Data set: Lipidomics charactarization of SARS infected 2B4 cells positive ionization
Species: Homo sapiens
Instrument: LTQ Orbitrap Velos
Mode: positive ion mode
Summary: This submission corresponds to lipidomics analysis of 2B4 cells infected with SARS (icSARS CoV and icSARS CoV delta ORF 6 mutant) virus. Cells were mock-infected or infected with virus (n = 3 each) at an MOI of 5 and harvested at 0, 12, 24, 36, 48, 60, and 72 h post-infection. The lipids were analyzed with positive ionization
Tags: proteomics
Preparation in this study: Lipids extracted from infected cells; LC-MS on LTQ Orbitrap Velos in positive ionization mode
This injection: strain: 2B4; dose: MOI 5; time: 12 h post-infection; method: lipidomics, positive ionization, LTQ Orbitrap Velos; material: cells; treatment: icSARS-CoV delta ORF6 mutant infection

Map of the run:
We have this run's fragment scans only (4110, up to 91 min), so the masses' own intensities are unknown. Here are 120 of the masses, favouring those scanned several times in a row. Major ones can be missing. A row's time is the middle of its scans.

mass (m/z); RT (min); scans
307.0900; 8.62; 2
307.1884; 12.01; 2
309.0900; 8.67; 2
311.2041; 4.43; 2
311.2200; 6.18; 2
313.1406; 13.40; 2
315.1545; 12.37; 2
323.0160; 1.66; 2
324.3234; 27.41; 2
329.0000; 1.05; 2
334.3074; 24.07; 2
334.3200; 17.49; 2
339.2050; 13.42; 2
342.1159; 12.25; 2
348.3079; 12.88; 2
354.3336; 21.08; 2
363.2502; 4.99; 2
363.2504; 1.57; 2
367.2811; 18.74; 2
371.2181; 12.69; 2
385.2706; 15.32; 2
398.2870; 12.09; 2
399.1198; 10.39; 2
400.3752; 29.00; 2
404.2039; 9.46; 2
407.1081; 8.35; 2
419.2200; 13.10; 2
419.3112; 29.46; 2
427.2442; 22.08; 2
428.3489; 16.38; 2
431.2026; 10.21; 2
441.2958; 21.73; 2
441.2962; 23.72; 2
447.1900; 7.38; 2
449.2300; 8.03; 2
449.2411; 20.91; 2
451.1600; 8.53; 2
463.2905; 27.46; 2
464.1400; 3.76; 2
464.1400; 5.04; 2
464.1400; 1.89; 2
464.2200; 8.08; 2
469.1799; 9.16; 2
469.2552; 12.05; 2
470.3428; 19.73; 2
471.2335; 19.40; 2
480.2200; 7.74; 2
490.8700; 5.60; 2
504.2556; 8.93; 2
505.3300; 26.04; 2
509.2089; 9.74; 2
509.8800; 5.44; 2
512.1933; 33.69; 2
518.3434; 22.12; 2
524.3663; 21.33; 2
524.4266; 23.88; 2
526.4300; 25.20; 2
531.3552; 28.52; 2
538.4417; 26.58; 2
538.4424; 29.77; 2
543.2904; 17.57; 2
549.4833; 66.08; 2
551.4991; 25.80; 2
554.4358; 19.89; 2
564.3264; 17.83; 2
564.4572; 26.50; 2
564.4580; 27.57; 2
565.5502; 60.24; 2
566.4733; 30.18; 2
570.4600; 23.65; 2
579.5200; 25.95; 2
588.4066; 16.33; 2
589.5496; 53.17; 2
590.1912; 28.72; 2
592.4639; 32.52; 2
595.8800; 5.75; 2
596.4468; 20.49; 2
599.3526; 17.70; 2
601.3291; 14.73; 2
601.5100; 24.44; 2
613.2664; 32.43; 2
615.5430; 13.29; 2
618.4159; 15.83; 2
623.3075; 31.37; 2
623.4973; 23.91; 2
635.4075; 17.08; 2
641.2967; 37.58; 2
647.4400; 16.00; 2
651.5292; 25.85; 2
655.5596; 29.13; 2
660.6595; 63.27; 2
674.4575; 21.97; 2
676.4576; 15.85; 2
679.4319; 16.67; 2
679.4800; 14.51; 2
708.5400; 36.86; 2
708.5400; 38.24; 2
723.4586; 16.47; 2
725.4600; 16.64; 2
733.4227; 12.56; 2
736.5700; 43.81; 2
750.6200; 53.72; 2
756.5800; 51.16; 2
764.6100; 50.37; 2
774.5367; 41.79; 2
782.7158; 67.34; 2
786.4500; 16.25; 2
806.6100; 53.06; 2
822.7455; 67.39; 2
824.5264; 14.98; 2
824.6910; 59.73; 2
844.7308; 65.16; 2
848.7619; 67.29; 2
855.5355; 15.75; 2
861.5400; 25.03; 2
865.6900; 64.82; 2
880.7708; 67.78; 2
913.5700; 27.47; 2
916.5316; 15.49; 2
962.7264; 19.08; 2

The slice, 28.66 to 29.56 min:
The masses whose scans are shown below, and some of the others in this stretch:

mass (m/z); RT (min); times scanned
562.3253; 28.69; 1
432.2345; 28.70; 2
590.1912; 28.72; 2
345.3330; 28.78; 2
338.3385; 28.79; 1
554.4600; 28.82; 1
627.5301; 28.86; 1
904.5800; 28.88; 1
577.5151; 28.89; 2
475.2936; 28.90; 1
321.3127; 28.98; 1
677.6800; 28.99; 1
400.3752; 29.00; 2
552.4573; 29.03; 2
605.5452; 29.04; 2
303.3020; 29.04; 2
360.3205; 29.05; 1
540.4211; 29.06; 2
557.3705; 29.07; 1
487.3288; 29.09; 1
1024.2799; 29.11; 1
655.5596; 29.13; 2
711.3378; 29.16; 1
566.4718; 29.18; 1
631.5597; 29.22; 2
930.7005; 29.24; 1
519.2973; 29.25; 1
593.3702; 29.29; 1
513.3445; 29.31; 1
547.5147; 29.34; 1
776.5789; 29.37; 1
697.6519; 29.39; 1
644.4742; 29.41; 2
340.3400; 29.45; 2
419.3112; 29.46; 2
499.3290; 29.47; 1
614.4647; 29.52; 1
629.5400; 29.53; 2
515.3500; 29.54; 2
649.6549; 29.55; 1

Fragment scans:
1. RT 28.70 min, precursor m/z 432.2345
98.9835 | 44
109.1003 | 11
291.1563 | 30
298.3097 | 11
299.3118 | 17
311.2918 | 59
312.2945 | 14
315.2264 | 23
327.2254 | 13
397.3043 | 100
By mass alone: 109.1003 C8H13+.

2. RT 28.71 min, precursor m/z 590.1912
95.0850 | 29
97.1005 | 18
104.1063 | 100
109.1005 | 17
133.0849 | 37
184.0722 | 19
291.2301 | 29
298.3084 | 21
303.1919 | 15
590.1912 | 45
By mass alone: 133.0849 C6H13O3+, 109.1005 C8H13+, 104.1063 C5H14NO+, 97.1005 C7H13+, 95.0850 C7H11+. Often a marker: 133.0849 (polyethylene glycol unit), 104.1063 (choline); isomers are possible.

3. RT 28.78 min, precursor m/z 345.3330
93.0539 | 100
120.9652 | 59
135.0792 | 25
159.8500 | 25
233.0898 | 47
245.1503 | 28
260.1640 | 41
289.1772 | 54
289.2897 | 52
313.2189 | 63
Tentative composition C21H45O3+. This scan alone may not settle the call.

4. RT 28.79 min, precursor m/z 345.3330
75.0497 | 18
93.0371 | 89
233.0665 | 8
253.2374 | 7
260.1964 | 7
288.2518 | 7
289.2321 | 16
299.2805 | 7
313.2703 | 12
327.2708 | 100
Tentative composition C21H45O3+. This scan alone may not settle the call. Much of the strong signal is not assigned to this ion.

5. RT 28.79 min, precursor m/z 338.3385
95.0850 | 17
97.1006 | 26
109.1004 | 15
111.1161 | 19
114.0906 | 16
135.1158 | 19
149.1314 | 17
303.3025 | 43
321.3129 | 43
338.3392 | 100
C22H44NO+; most likely C22H43NO as [M+H]+. No structure assigned. (p = 0.97). Class: Fatty Acyls.
Annotated peaks: 338.3392 C22H44NO+ precursor; 321.3129 C22H41O+ (NH3 lost); 303.3025 C22H39+ (H2O + NH3 lost); 149.1314 C11H17+; 135.1158 C10H15+; 114.0906 C6H12NO+; 111.1161 C8H15+; 109.1004 C8H13+; 97.1006 C7H13+; 95.0850 C7H11+

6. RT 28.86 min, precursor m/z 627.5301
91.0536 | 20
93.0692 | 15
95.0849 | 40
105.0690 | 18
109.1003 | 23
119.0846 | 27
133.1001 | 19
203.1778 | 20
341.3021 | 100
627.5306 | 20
C41H71O4+; most likely C41H72O5 as [M+H-H2O]+. No structure assigned. (p = 0.95).
Annotated peaks: 627.5306 C41H71O4+ precursor; 341.3021 C21H41O3+; 203.1778 C15H23+; 133.1001 C10H13+; 119.0846 C9H11+; 109.1003 C8H13+; 105.0690 C8H9+; 95.0849 C7H11+; 93.0692 C7H9+; 91.0536 C7H7+

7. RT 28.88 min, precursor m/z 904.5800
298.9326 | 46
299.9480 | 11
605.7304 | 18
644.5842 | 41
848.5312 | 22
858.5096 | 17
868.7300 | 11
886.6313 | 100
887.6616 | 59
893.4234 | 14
Tentative composition C47H87NO13P+. This scan alone may not settle the call. Much of the strong signal is not assigned to this ion.

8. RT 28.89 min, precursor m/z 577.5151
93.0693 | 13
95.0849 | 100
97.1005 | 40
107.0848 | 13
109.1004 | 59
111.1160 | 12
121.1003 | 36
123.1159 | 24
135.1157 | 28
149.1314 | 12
The ion is C37H69O4+. (p = 1.00). Class: Glycerolipids.
Annotated peaks: 149.1314 C11H17+; 135.1157 C10H15+; 123.1159 C9H15+; 121.1003 C9H13+; 111.1160 C8H15+; 109.1004 C8H13+; 107.0848 C8H11+; 97.1005 C7H13+; 95.0849 C7H11+; 93.0693 C7H9+

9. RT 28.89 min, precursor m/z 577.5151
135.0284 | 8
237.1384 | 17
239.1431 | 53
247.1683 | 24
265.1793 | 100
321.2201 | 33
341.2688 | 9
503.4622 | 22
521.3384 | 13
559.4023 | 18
The ion is C37H69O4+. This scan alone may not settle the call.

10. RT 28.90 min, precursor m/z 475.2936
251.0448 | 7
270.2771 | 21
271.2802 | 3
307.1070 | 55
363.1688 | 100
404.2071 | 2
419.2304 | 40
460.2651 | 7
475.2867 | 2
C28H44O4P+; most likely C28H43O4P as [M+H]+. No structure assigned. (p = 0.88).
Candidates for C28H43O4P [M+H]+, with the chance of each: bis(2,4-ditert-butylphenyl) hydrogen phosphate, CC(C)(C)c1ccc(OP(=O)(O)Oc2ccc(C(C)(C)C)cc2C(C)(C)C)c(C(C)(C)C)c1 (0.35); bis(3,5-ditert-butyl-4-hydroxyphenyl)phosphinic acid, CC(C)(C)c1cc(P(=O)(O)c2cc(C(C)(C)C)c(O)c(C(C)(C)C)c2)cc(C(C)(C)C)c1O (0.06); CC(C)(C)c1cc(-c2cc(C(C)(C)C)cc(C(C)(C)C)c2OP(O)O)c(O)c(C(C)(C)C)c1 (0.05); bis(3,5-ditert-butylphenyl) hydrogen phosphate, CC(C)(C)c1cc(OP(=O)(O)Oc2cc(C(C)(C)C)cc(C(C)(C)C)c2)cc(C(C)(C)C)c1 (0.05); CC(C)(C)c1cc(OPOc2cc(C(C)(C)C)c(O)c(C(C)(C)C)c2)cc(C(C)(C)C)c1O (in silico) (0.04); not listed (0.45)
Annotated peaks: 419.2304 C24H36O4P+ (C4H8 lost); 363.1688 C20H28O4P+; 307.1070 C16H20O4P+; 251.0448 C12H12O4P+

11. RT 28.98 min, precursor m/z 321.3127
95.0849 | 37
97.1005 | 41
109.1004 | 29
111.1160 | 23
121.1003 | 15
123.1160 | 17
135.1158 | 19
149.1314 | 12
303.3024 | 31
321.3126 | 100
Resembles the [M+H-H2O]+ spectrum of Lactobacillic acid (CCCCCCC1CC1CCCCCCCCCC(=O)O, m/z 279.2682); the precursor differs by +C3H6. (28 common, 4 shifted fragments) Ion formula C22H41O+.
Annotated peaks: 321.3126 C22H41O+ precursor; 303.3024 C22H39+ (H2O lost); 149.1314 C11H17+; 135.1158 C10H15+; 123.1160 C9H15+; 121.1003 C9H13+; 111.1160 C8H15+; 109.1004 C8H13+; 97.1005 C7H13+; 95.0849 C7H11+

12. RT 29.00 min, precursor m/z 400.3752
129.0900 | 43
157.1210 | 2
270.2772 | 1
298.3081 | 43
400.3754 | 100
Tentative composition C24H50NO3+. (p = 0.71).
Annotated peaks: 400.3754 C24H50NO3+ precursor; 298.3081 C19H40NO+; 129.0900 C7H13O2+

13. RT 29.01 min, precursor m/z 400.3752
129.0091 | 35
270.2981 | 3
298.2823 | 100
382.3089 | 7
Tentative composition C24H50NO3+. This scan alone may not settle the call. Much of the strong signal is not assigned to this ion.

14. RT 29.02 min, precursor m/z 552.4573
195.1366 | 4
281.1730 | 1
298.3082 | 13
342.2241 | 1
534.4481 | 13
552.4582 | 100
Tentative composition C33H62NO5+. This scan alone may not settle the call. (p = 0.76).
Annotated peaks: 552.4582 C33H62NO5+ precursor; 534.4481 C33H60NO4+ (H2O lost); 342.2241 C18H32NO5+; 298.3082 C19H40NO+; 281.1730 C16H25O4+; 195.1366 C12H19O2+

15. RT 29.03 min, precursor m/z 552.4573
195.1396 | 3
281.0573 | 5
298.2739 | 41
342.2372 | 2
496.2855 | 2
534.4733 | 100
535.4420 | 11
Tentative composition C33H62NO5+. This scan alone may not settle the call.

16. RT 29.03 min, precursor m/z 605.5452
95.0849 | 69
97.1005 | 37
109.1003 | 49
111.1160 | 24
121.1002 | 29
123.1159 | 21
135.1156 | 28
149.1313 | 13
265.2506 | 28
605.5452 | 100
C39H73O4+; most likely C39H74O5 as [M+H-H2O]+. No structure assigned. (p = 0.95). Class: Glycerolipids.
Annotated peaks: 605.5452 C39H73O4+ precursor; 265.2506 C18H33O+; 149.1313 C11H17+; 135.1156 C10H15+; 123.1159 C9H15+; 121.1002 C9H13+; 111.1160 C8H15+; 109.1003 C8H13+; 97.1005 C7H13+; 95.0849 C7H11+

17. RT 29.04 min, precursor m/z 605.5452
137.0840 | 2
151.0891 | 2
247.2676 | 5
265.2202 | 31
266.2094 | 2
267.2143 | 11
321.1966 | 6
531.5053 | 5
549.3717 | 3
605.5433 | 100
The ion is C39H73O4+. This scan alone may not settle the call.

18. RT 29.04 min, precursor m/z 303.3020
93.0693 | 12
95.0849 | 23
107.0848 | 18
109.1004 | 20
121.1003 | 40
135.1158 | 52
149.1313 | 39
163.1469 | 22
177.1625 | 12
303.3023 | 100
The ion is C22H39+. (p = 1.00).
Candidates for C22H38 [M+H]+, with the chance of each: CCC=CCC=CCC=CCC=CCCCCCCCCC (in silico) (0.11); not listed (0.89)
Annotated peaks: 303.3023 C22H39+ precursor; 177.1625 C13H21+; 163.1469 C12H19+; 149.1313 C11H17+; 135.1158 C10H15+; 121.1003 C9H13+; 109.1004 C8H13+; 107.0848 C8H11+; 95.0849 C7H11+; 93.0693 C7H9+

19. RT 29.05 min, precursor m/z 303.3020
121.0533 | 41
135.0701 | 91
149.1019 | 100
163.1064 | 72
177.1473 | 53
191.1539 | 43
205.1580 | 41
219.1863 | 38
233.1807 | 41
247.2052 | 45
The ion is C22H39+. This scan alone may not settle the call. Much of the strong signal is not assigned to this ion.

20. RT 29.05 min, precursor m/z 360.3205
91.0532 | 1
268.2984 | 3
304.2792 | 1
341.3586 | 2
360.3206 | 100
Probably FA 22:1 amide, C22H43NO, as [M+Na]+. This ion alone may not settle the call. (p = 0.73).
Annotated peaks: 360.3206 C22H43NNaO+ precursor; 268.2984 C18H38N+ (C4H5NaO lost); 91.0532 C7H7+

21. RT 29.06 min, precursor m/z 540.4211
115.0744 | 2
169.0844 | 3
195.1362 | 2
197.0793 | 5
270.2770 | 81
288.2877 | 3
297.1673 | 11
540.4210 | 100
Tentative composition C31H58NO6+. This scan alone may not settle the call. (p = 0.81).
Annotated peaks: 540.4210 C31H58NO6+ precursor; 297.1673 C16H25O5+; 270.2770 C17H36NO+; 197.0793 C10H13O4+

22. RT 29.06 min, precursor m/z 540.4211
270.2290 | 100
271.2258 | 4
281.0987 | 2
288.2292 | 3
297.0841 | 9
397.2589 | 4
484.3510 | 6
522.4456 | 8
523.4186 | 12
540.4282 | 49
Tentative composition C31H58NO6+. This scan alone may not settle the call. Much of the strong signal is not assigned to this ion.

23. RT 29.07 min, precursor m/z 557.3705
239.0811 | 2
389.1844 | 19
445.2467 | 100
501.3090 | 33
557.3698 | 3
Mass differences fit C4H8 to 501.3090. Ranked ion formulas (unconfirmed): C34H54O4P+ 0.42.

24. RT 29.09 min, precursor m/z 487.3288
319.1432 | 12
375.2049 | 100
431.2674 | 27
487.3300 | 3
C30H48O3P+; most likely C30H47O3P as [M+H]+. No structure assigned. (p = 0.97). Class: Benzene and substituted derivatives.
Candidates for C30H47O3P [M+H]+, with the chance of each: CCP(=O)(Oc1ccc(C(C)(C)C)cc1C(C)(C)C)Oc1ccc(C(C)(C)C)cc1C(C)(C)C (in silico) (0.08); bis(2,4-ditert-butyl-6-methylphenyl) hydrogen phosphite, Cc1cc(C(C)(C)C)cc(C(C)(C)C)c1OP(O)Oc1c(C)cc(C(C)(C)C)cc1C(C)(C)C (0.06); bis(2,4-ditert-butylphenyl) ethyl phosphite, CCOP(Oc1ccc(C(C)(C)C)cc1C(C)(C)C)Oc1ccc(C(C)(C)C)cc1C(C)(C)C (0.04); bis(2,6-ditert-butyl-4-methylphenyl) hydrogen phosphite, Cc1cc(C(C)(C)C)c(OP(O)Oc2c(C(C)(C)C)cc(C)cc2C(C)(C)C)c(C(C)(C)C)c1 (0.04); not listed (0.78)
Annotated peaks: 487.3300 C30H48O3P+ precursor; 431.2674 C26H40O3P+ (C4H8 lost); 375.2049 C22H32O3P+; 319.1432 C18H24O3P+

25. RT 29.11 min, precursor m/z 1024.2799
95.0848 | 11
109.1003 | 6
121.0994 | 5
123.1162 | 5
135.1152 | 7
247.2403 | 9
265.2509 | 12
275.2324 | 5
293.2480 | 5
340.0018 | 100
By mass alone: 135.1152 C10H15+, 109.1003 C8H13+, 95.0848 C7H11+.

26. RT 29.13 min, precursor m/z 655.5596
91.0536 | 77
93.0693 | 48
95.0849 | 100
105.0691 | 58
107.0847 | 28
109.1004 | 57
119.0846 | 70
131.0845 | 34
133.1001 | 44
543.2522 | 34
C43H75O4+; most likely C43H76O5 as [M+H-H2O]+. No structure assigned. (p = 0.95). Class: Glycerolipids.
Annotated peaks: 133.1001 C10H13+; 131.0845 C10H11+; 119.0846 C9H11+; 109.1004 C8H13+; 107.0847 C8H11+; 105.0691 C8H9+; 95.0849 C7H11+; 93.0693 C7H9+; 91.0536 C7H7+

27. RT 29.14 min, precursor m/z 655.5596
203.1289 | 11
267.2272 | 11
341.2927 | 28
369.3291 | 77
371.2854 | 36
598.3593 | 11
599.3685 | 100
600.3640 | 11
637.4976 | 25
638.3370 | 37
The ion is C43H75O4+. This scan alone may not settle the call. Much of the strong signal is not assigned to this ion.

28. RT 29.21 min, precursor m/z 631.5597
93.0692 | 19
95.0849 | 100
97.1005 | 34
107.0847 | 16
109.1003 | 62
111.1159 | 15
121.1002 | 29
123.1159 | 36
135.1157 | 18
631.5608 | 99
Tentative composition C41H75O4+.
Annotated peaks: 631.5608 C41H75O4+ precursor; 135.1157 C10H15+; 123.1159 C9H15+; 121.1002 C9H13+; 111.1159 C8H15+; 109.1003 C8H13+; 107.0847 C8H11+; 97.1005 C7H13+; 95.0849 C7H11+; 93.0692 C7H9+

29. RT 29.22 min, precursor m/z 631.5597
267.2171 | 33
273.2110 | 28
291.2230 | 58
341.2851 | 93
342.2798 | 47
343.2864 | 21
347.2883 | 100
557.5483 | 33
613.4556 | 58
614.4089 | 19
The ion is C41H75O4+. This scan alone may not settle the call.

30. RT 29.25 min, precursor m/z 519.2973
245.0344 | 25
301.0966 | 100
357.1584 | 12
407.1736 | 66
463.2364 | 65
Mass differences fit C4H8 to 463.2364. Ranked ion formulas (unconfirmed): C33H44O3P+ 0.40.

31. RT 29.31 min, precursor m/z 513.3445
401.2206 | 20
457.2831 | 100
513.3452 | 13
Tentative composition C32H50O3P+. (p = 0.72).
Candidates for C32H49O3P [M+H]+, with the chance of each: CC(C)COp1oc2c(C(C)(C)C)cc(C(C)(C)C)cc2c2cc(C(C)(C)C)cc(C(C)(C)C)c2o1 (0.12); CCCCOp1oc2c(C(C)(C)C)cc(C(C)(C)C)cc2c2cc(C(C)(C)C)cc(C(C)(C)C)c2o1 (in silico) (0.08); CC(C)COp1oc2c(CC(C)C)cc(CC(C)C)cc2c2cc(CC(C)C)cc(CC(C)C)c2o1 (0.04); not listed (0.76)
Annotated peaks: 513.3452 C32H50O3P+ precursor; 457.2831 C28H42O3P+ (C4H8 lost); 401.2206 C24H34O3P+

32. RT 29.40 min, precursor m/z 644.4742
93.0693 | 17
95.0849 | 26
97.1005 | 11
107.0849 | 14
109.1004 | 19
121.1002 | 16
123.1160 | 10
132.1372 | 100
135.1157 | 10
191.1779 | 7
By mass alone: 135.1157 C10H15+, 132.1372 C7H18NO+, 123.1160 C9H15+, 121.1002 C9H13+, 109.1004 C8H13+, 107.0849 C8H11+, 97.1005 C7H13+, 95.0849 C7H11+, 93.0693 C7H9+. Ranked ion formulas (unconfirmed): C39H67NO4P+ 0.18.

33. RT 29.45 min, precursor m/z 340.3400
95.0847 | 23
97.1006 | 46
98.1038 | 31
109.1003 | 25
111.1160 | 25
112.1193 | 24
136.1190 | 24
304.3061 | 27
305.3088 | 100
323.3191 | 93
By mass alone: 111.1160 C8H15+, 109.1003 C8H13+, 97.1006 C7H13+, 95.0847 C7H11+.

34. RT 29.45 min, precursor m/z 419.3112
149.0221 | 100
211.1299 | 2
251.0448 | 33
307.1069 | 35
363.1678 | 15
C26H43O4+; most likely C26H42O4 as [M+H]+. No structure assigned. (p = 0.94). Class: Benzene and substituted derivatives.
Annotated peaks: 149.0221 C8H5O3+

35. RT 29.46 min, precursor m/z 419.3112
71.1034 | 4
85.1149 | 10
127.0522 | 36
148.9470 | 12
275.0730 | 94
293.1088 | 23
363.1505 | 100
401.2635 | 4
The ion is C26H43O4+. This scan alone may not settle the call. Much of the strong signal is not assigned to this ion.

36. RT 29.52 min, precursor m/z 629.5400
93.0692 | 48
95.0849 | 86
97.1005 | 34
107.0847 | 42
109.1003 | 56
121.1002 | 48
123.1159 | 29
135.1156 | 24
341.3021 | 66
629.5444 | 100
Ranked ion formulas (unconfirmed): C36H73N2O6+ 0.69. Assuming C36H73N2O6+: assigned ions: 341.3021 C21H41O3+, 135.1156 C10H15+, 123.1159 C9H15+, 121.1002 C9H13+, 109.1003 C8H13+, 107.0847 C8H11+, 97.1005 C7H13+, 95.0849 C7H11+, 93.0692 C7H9+.

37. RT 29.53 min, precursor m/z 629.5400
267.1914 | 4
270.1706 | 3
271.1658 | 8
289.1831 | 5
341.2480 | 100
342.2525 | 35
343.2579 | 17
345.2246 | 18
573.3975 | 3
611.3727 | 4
Tentative composition C41H71O4+. What was isolated is the M+2 isotope of that ion.

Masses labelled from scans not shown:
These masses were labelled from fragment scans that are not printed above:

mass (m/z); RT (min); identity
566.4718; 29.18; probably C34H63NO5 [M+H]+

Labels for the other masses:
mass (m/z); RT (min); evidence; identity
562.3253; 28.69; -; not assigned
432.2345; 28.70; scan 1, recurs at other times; not assigned (perhaps background, or a peak's tail)
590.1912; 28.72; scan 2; not assigned
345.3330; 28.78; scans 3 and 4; tentatively C21H45O3+
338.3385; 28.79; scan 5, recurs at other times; probably C22H43NO [M+H]+ (perhaps background, or a peak's tail)
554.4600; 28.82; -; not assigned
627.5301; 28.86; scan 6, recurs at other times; probably C41H72O5 [M+H-H2O]+ (perhaps background, or a peak's tail)
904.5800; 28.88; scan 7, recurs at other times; tentatively C47H87NO13P+ (the spectrum may be mixed) (perhaps background, or a peak's tail)
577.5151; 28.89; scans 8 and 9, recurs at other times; C37H69O4+ (perhaps background, or a peak's tail)
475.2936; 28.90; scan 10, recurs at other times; probably C28H43O4P [M+H]+ (perhaps background, or a peak's tail)
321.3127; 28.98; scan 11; C22H41O+
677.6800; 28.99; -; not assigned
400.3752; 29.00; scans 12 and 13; tentatively C24H50NO3+
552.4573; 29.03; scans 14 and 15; tentatively C33H62NO5+
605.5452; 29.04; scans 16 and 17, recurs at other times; probably C39H74O5 [M+H-H2O]+ (perhaps background, or a peak's tail)
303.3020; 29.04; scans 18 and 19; C22H39+
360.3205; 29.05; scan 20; likely FA 22:1 amide, C22H43NO [M+Na]+, usually a lab contaminant
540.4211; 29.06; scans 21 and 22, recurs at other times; tentatively C31H58NO6+ (perhaps background, or a peak's tail)
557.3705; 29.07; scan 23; not assigned
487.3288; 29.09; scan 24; probably C30H47O3P [M+H]+
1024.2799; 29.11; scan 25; not assigned
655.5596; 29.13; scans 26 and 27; probably C43H76O5 [M+H-H2O]+
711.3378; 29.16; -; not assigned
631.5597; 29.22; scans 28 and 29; tentatively C41H75O4+
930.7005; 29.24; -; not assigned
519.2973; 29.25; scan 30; not assigned
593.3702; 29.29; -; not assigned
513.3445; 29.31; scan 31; tentatively C32H50O3P+
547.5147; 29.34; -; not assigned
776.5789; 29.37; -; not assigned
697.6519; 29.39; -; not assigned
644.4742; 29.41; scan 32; not assigned
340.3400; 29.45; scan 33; not assigned
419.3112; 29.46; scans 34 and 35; probably C26H42O4 [M+H]+
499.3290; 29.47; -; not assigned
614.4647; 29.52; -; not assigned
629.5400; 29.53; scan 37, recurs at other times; perhaps an isotope peak of C41H71O4+ (perhaps background, or a peak's tail)
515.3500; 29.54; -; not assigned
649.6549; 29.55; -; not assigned